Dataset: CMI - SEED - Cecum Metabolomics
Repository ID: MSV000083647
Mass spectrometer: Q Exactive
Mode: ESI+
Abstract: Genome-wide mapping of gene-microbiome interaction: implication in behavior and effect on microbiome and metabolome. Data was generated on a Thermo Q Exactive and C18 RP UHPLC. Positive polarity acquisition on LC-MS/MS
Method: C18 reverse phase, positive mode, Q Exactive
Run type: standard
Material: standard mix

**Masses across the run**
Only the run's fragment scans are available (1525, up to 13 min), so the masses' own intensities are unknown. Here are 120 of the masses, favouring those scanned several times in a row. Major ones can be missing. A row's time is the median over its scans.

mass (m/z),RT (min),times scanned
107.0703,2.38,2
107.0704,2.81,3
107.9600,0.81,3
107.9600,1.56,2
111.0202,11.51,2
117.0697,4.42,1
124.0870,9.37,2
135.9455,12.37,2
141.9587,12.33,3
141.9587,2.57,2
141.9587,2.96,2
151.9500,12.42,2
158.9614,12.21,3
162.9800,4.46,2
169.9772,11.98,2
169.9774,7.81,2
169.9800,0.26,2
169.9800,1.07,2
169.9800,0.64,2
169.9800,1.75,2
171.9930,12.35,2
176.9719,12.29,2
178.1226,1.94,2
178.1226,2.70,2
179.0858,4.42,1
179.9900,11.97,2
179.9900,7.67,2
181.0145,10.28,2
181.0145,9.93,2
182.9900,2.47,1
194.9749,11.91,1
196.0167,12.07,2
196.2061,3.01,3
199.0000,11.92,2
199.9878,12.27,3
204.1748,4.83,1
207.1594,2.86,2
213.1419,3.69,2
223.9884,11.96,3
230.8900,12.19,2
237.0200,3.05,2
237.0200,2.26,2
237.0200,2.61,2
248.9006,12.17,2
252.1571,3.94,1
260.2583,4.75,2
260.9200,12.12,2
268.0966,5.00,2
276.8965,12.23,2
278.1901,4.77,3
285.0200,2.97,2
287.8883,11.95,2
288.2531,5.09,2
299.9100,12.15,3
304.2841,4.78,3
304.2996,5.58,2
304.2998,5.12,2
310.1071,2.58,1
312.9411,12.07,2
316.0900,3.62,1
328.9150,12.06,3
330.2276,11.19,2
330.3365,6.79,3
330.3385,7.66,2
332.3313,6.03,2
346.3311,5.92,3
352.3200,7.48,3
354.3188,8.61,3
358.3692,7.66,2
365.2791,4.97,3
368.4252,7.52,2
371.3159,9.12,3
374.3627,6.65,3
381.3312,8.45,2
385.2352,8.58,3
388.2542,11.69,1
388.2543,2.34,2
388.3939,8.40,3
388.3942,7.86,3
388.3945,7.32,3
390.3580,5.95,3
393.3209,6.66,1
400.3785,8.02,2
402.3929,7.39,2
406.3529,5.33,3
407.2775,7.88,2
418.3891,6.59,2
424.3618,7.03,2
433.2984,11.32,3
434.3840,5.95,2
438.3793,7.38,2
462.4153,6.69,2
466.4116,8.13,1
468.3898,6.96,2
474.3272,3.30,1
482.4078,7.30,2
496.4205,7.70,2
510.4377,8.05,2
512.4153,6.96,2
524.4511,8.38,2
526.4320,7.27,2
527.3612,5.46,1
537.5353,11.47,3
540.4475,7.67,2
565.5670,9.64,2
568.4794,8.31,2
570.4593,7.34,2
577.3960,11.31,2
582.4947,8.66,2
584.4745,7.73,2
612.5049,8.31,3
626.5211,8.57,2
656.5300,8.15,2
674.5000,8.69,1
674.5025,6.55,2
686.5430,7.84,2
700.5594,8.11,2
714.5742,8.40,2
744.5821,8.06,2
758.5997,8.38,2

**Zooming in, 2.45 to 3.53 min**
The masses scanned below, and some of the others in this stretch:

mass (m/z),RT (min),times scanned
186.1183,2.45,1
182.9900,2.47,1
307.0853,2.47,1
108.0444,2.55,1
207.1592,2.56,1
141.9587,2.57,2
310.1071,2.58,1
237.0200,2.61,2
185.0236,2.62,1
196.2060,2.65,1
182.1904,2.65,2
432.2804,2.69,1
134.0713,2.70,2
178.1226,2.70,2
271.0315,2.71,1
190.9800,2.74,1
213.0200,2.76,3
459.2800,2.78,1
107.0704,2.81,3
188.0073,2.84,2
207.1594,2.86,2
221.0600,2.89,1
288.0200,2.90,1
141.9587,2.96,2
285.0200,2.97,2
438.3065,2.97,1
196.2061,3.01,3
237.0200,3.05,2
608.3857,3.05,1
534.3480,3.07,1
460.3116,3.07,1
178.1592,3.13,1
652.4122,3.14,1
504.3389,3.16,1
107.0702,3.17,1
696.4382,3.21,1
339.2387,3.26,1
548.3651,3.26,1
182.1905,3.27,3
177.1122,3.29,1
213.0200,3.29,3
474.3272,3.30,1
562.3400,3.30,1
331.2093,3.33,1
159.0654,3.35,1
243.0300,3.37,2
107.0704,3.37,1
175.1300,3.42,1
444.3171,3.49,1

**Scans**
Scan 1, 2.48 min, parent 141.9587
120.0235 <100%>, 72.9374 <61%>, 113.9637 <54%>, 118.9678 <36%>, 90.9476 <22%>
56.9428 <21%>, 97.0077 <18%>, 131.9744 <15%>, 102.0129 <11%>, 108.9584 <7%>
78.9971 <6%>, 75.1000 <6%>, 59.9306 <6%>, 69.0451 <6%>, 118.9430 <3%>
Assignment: Likely inorganic or metal-containing ion. (p = 0.80)

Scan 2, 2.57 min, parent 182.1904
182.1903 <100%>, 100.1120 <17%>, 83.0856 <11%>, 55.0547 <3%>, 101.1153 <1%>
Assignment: Composition C12H24N+; not identified further. (p = 1.00). Class: Organonitrogen compounds.
Peak formulas, by exact mass:
55.0547 C4H7+ loss of C8H17N
83.0856 C6H11+ loss of C6H13N
100.1120 C6H14N+ loss of C6H10
182.1903 C12H24N+ (precursor)

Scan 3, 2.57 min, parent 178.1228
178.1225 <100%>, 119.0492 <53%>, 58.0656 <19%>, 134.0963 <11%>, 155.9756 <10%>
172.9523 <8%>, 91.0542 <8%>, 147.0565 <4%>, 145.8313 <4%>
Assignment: Composition C11H16NO+; not identified further. (p = 1.00).
Chance of each structure for C11H16NO [M]+:
(3-formylphenyl)methyl-trimethylazanium, C[N+](C)(C)Cc1cccc(C=O)c1: 0.17
(2-formylphenyl)methyl-trimethylazanium, C[N+](C)(C)Cc1ccccc1C=O: 0.17
trimethyl(phenacyl)azanium, C[N+](C)(C)CC(=O)c1ccccc1: 0.16
(4-formylphenyl)methyl-trimethylazanium, C[N+](C)(C)Cc1ccc(C=O)cc1: 0.04
none of these: 0.46
Peak formulas, by exact mass:
58.0656 C3H8N+ loss of C8H8O
91.0542 C7H7+ loss of C4H9NO
119.0492 C8H7O+ loss of C3H9N
134.0963 C9H12N+ loss of C2H4O
178.1225 C11H16NO+ (precursor)

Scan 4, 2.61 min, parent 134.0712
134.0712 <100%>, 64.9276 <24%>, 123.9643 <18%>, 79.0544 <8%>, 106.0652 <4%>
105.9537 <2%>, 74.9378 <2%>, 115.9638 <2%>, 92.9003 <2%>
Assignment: Composition C7H8N3+; not identified further.

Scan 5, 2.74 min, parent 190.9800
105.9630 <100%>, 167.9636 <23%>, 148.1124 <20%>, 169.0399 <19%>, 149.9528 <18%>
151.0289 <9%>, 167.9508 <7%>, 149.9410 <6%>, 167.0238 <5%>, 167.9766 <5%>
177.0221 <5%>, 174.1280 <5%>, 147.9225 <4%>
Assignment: Likely inorganic or metal-containing ion. (p = 0.80)

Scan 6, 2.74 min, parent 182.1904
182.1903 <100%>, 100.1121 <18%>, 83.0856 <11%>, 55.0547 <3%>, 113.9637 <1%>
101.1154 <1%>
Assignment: Composition C12H24N+; not identified further. (p = 1.00). Class: Organonitrogen compounds.
Peak formulas, by exact mass:
55.0547 C4H7+ loss of C8H17N
83.0856 C6H11+ loss of C6H13N
100.1121 C6H14N+ loss of C6H10
182.1903 C12H24N+ (precursor)

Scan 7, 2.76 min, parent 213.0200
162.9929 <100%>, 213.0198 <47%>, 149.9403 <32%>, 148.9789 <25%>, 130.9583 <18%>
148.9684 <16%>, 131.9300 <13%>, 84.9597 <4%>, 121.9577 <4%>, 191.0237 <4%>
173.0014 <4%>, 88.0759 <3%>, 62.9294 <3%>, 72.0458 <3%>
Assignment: Likely inorganic or metal-containing ion. (p = 0.80)

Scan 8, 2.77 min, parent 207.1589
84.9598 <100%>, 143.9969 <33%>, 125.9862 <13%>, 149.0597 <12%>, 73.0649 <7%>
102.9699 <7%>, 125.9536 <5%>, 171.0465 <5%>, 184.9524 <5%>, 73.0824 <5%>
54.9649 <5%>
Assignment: Ion formula probably C10H23O4+. The call may need more than this one scan. Some main peaks are unassigned, so the spectrum may be mixed.

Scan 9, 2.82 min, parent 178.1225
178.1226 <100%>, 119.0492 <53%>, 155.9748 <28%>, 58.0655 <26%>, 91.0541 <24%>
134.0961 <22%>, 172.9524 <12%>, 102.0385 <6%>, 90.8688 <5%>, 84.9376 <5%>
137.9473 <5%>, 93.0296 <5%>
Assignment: Composition C11H16NO+; not identified further. (p = 1.00).
Chance of each structure for C11H16NO [M]+:
(2-formylphenyl)methyl-trimethylazanium, C[N+](C)(C)Cc1ccccc1C=O: 0.23
trimethyl(phenacyl)azanium, C[N+](C)(C)CC(=O)c1ccccc1: 0.14
(3-formylphenyl)methyl-trimethylazanium, C[N+](C)(C)Cc1cccc(C=O)c1: 0.11
(4-formylphenyl)methyl-trimethylazanium, C[N+](C)(C)Cc1ccc(C=O)cc1: 0.05
none of these: 0.47
Peak formulas, by exact mass:
58.0655 C3H8N+ loss of C8H8O
91.0541 C7H7+ loss of C4H9NO
119.0492 C8H7O+ loss of C3H9N
134.0961 C9H12N+ loss of C2H4O
178.1226 C11H16NO+ (precursor)

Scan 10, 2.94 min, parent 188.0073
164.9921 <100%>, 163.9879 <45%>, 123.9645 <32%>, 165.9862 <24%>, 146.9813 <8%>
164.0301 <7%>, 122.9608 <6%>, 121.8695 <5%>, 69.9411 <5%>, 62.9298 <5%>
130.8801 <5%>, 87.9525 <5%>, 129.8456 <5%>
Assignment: Likely inorganic or metal-containing ion. (p = 0.80)

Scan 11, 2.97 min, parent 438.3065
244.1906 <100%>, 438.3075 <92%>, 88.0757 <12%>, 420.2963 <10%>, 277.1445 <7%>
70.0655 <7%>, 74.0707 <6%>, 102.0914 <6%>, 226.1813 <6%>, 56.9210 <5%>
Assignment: Formula candidates: C21H44NO8+ 0.89. Under C21H44NO8+: peaks explained: 420.2963 C21H42NO7+, 244.1906 C13H26NO3+, 102.0914 C5H12NO+, 88.0757 C4H10NO+, 70.0655 C4H8N+.

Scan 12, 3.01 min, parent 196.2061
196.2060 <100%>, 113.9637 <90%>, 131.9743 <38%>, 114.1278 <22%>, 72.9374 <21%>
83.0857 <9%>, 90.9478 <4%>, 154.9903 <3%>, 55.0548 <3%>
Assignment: Composition C13H26N+; not identified further. Some main peaks are unassigned, so the spectrum may be mixed.

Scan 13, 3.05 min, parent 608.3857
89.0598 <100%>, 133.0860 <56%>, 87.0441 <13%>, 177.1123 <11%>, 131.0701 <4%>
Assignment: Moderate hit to HO-PEG13-OH, C(COCCOCCOCCOCCOCCOCCOCCOCCOCCOCCO)OCCOCCO; C26H54O14 as [M+NH4]+. The formula is firmer than the structure.
Peak formulas, by exact mass:
87.0441 C4H7O2+
89.0598 C4H9O2+
133.0860 C6H13O3+
177.1123 C8H17O4+

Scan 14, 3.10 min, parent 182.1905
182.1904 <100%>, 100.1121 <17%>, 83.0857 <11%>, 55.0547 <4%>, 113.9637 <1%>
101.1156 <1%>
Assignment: Composition C12H24N+; not identified further. (p = 1.00). Class: Organonitrogen compounds.
Peak formulas, by exact mass:
55.0547 C4H7+ loss of C8H17N
83.0857 C6H11+ loss of C6H13N
100.1121 C6H14N+ loss of C6H10
182.1904 C12H24N+ (precursor)

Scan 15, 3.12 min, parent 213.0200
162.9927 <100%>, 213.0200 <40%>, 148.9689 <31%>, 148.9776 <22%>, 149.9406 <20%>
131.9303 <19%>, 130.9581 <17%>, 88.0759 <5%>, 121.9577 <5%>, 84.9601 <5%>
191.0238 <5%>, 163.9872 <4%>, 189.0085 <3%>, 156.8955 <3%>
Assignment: Likely inorganic or metal-containing ion. (p = 0.80)

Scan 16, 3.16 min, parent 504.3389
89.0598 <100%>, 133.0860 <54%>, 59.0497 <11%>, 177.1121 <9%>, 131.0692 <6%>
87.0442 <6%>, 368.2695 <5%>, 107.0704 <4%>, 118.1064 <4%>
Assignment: [M+NH4]+ of C22H46O11; best candidate, uncertain: CCOCCOCCOCCOCCOCCOCCOCCOCCOCCOCCO. (p = 0.62). Class: Organooxygen compounds.
Chance of each structure for C22H46O11 [M+NH4]+:
CCOCCOCCOCCOCCOCCOCCOCCOCCOCCOCCO: 0.62
OCCOCCOCCOCCOCCCCOCCOCCOCCOCCOCCO: 0.03
none of these: 0.35
Peak formulas, by exact mass:
59.0497 C3H7O+
87.0442 C4H7O2+
89.0598 C4H9O2+
107.0704 C4H11O3+
133.0860 C6H13O3+
177.1121 C8H17O4+

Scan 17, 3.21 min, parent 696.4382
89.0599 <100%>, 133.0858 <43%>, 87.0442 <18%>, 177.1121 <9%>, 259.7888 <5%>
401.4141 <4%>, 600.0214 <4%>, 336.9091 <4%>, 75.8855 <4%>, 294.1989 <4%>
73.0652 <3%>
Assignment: Likely HO-PEG15-OH, OCCOCCOCCOCCOCCOCCOCCOCCOCCOCCOCCOCCOCCOCCOCCO (C30H62O16, [M+NH4]+). (p = 0.88). Class: Organooxygen compounds.
Chance of each structure for C30H62O16 [M+NH4]+:
HO-PEG15-OH, OCCOCCOCCOCCOCCOCCOCCOCCOCCOCCOCCOCCOCCOCCOCCO: 0.88
none of these: 0.12
Peak formulas, by exact mass:
87.0442 C4H7O2+
89.0599 C4H9O2+
133.0858 C6H13O3+
177.1121 C8H17O4+

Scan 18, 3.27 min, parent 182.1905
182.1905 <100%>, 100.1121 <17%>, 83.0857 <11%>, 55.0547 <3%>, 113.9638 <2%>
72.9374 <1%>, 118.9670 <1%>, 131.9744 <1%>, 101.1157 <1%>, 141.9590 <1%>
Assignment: Composition C12H24N+; not identified further. (p = 1.00). Class: Organonitrogen compounds.
Peak formulas, by exact mass:
55.0547 C4H7+ loss of C8H17N
83.0857 C6H11+ loss of C6H13N
100.1121 C6H14N+ loss of C6H10
182.1905 C12H24N+ (precursor)

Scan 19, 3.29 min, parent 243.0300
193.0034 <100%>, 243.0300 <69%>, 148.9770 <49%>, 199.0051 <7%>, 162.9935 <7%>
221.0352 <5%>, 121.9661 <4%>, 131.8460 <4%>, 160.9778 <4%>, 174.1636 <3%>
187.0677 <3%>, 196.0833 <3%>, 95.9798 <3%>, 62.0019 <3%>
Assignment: Likely metal adduct ion. (p = 0.58)

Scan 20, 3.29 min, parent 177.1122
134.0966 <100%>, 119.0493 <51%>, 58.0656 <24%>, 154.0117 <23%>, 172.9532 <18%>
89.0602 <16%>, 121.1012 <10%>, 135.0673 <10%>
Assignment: C8H17O4+; most likely C8H16O4 as [M+H]+. No structure assigned.

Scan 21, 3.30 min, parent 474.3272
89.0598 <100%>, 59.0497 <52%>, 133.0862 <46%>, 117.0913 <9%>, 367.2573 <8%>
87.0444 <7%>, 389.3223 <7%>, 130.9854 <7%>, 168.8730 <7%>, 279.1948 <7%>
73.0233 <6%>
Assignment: C21H48NO10+; most likely C21H44O10 as [M+NH4]+. No structure assigned. (p = 0.85). Class: Organooxygen compounds.
Chance of each structure for C21H44O10 [M+NH4]+:
CC(CO)OCC(C)OCC(C)OCCOCCOCCOCCOCCOCCO (in silico): 0.16
CC(O)COC(C)COC(C)COCCOCCOCCOCCOCCOCCO (in silico): 0.04
none of these: 0.80
Peak formulas, by exact mass:
59.0497 C3H7O+
87.0444 C4H7O2+
89.0598 C4H9O2+
117.0913 C6H13O2+
133.0862 C6H13O3+

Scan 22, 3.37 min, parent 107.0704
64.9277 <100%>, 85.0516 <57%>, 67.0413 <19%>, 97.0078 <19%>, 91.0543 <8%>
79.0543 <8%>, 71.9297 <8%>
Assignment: Ion formula probably C4H11O3+. The call may need more than this one scan. Some main peaks are unassigned, so the spectrum may be mixed.

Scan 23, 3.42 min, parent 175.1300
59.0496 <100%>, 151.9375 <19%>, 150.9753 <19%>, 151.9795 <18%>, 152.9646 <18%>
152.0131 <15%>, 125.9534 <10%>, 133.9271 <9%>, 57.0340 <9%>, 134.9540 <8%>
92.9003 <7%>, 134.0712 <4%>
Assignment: Not annotated.

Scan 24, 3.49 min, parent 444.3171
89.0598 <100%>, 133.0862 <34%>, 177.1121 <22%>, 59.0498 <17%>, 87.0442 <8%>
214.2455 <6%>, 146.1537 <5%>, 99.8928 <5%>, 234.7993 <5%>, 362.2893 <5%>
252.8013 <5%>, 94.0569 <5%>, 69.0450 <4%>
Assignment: C20H46NO9+; most likely C20H42O9 as [M+NH4]+. No structure assigned. (p = 0.96). Class: Organooxygen compounds.
Chance of each structure for C20H42O9 [M+NH4]+:
CC(O)COC(C)COC(C)COC(C)COCCOCCOCCOCCO (in silico): 0.12
CC(CO)OCC(C)OCC(C)OCC(C)OCCOCCOCCOCCO (in silico): 0.09
none of these: 0.79
Peak formulas, by exact mass:
59.0498 C3H7O+
87.0442 C4H7O2+
89.0598 C4H9O2+
133.0862 C6H13O3+
177.1121 C8H17O4+
362.2893 C19H40NO5+

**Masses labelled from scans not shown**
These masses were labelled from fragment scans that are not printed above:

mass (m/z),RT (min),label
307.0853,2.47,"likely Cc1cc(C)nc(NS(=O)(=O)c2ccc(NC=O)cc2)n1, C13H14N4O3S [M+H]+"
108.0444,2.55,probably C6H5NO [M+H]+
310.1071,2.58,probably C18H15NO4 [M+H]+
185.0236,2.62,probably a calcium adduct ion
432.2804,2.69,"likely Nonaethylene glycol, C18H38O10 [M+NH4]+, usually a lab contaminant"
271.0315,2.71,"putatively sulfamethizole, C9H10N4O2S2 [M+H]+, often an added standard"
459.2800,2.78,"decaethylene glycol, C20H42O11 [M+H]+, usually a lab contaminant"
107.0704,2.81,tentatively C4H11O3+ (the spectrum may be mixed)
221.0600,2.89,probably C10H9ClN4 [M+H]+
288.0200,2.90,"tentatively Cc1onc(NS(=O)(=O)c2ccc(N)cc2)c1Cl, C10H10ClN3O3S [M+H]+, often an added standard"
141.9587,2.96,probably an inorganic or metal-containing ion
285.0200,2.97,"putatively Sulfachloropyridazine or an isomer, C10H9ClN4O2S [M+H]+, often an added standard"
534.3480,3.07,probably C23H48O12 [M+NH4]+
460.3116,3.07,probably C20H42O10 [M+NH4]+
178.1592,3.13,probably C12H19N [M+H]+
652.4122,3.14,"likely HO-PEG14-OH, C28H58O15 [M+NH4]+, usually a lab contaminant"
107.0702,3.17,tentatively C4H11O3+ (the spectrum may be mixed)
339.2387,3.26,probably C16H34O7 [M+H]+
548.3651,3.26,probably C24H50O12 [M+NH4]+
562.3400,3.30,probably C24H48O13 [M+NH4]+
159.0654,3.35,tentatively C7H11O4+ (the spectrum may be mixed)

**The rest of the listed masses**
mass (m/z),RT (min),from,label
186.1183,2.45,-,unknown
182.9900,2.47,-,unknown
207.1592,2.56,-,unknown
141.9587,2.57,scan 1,probably an inorganic or metal-containing ion
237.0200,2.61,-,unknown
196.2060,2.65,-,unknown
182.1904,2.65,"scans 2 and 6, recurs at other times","C12H24N+ (perhaps background, or a peak's tail)"
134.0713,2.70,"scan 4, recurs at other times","probably C7H8N3+ (perhaps background, or a peak's tail)"
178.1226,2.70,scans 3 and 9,C11H16NO+
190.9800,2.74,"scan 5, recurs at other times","probably an inorganic or metal-containing ion (perhaps background, or a peak's tail)"
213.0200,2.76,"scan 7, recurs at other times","probably an inorganic or metal-containing ion (perhaps background, or a peak's tail)"
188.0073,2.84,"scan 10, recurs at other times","probably an inorganic or metal-containing ion (perhaps background, or a peak's tail)"
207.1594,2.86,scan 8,tentatively C10H23O4+ (the spectrum may be mixed)
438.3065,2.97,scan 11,unknown
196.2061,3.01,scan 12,probably C13H26N+ (the spectrum may be mixed)
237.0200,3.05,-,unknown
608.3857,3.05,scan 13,"tentatively HO-PEG13-OH or an isomer, C26H54O14 [M+NH4]+, usually a lab contaminant"
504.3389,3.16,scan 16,"tentatively CCOCCOCCOCCOCCOCCOCCOCCOCCOCCOCCO, C22H46O11 [M+NH4]+, usually a lab contaminant"
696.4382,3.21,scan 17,"likely HO-PEG15-OH, C30H62O16 [M+NH4]+, usually a lab contaminant"
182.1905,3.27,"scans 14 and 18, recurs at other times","C12H24N+ (perhaps background, or a peak's tail)"
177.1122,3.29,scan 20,probably C8H16O4 [M+H]+
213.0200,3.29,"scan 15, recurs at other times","probably an inorganic or metal-containing ion (perhaps background, or a peak's tail)"
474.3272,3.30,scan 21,probably C21H44O10 [M+NH4]+
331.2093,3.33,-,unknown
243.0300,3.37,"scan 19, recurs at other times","probably a metal adduct ion (perhaps background, or a peak's tail)"
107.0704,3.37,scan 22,tentatively C4H11O3+ (the spectrum may be mixed)
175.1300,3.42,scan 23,unknown
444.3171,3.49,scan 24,probably C20H42O9 [M+NH4]+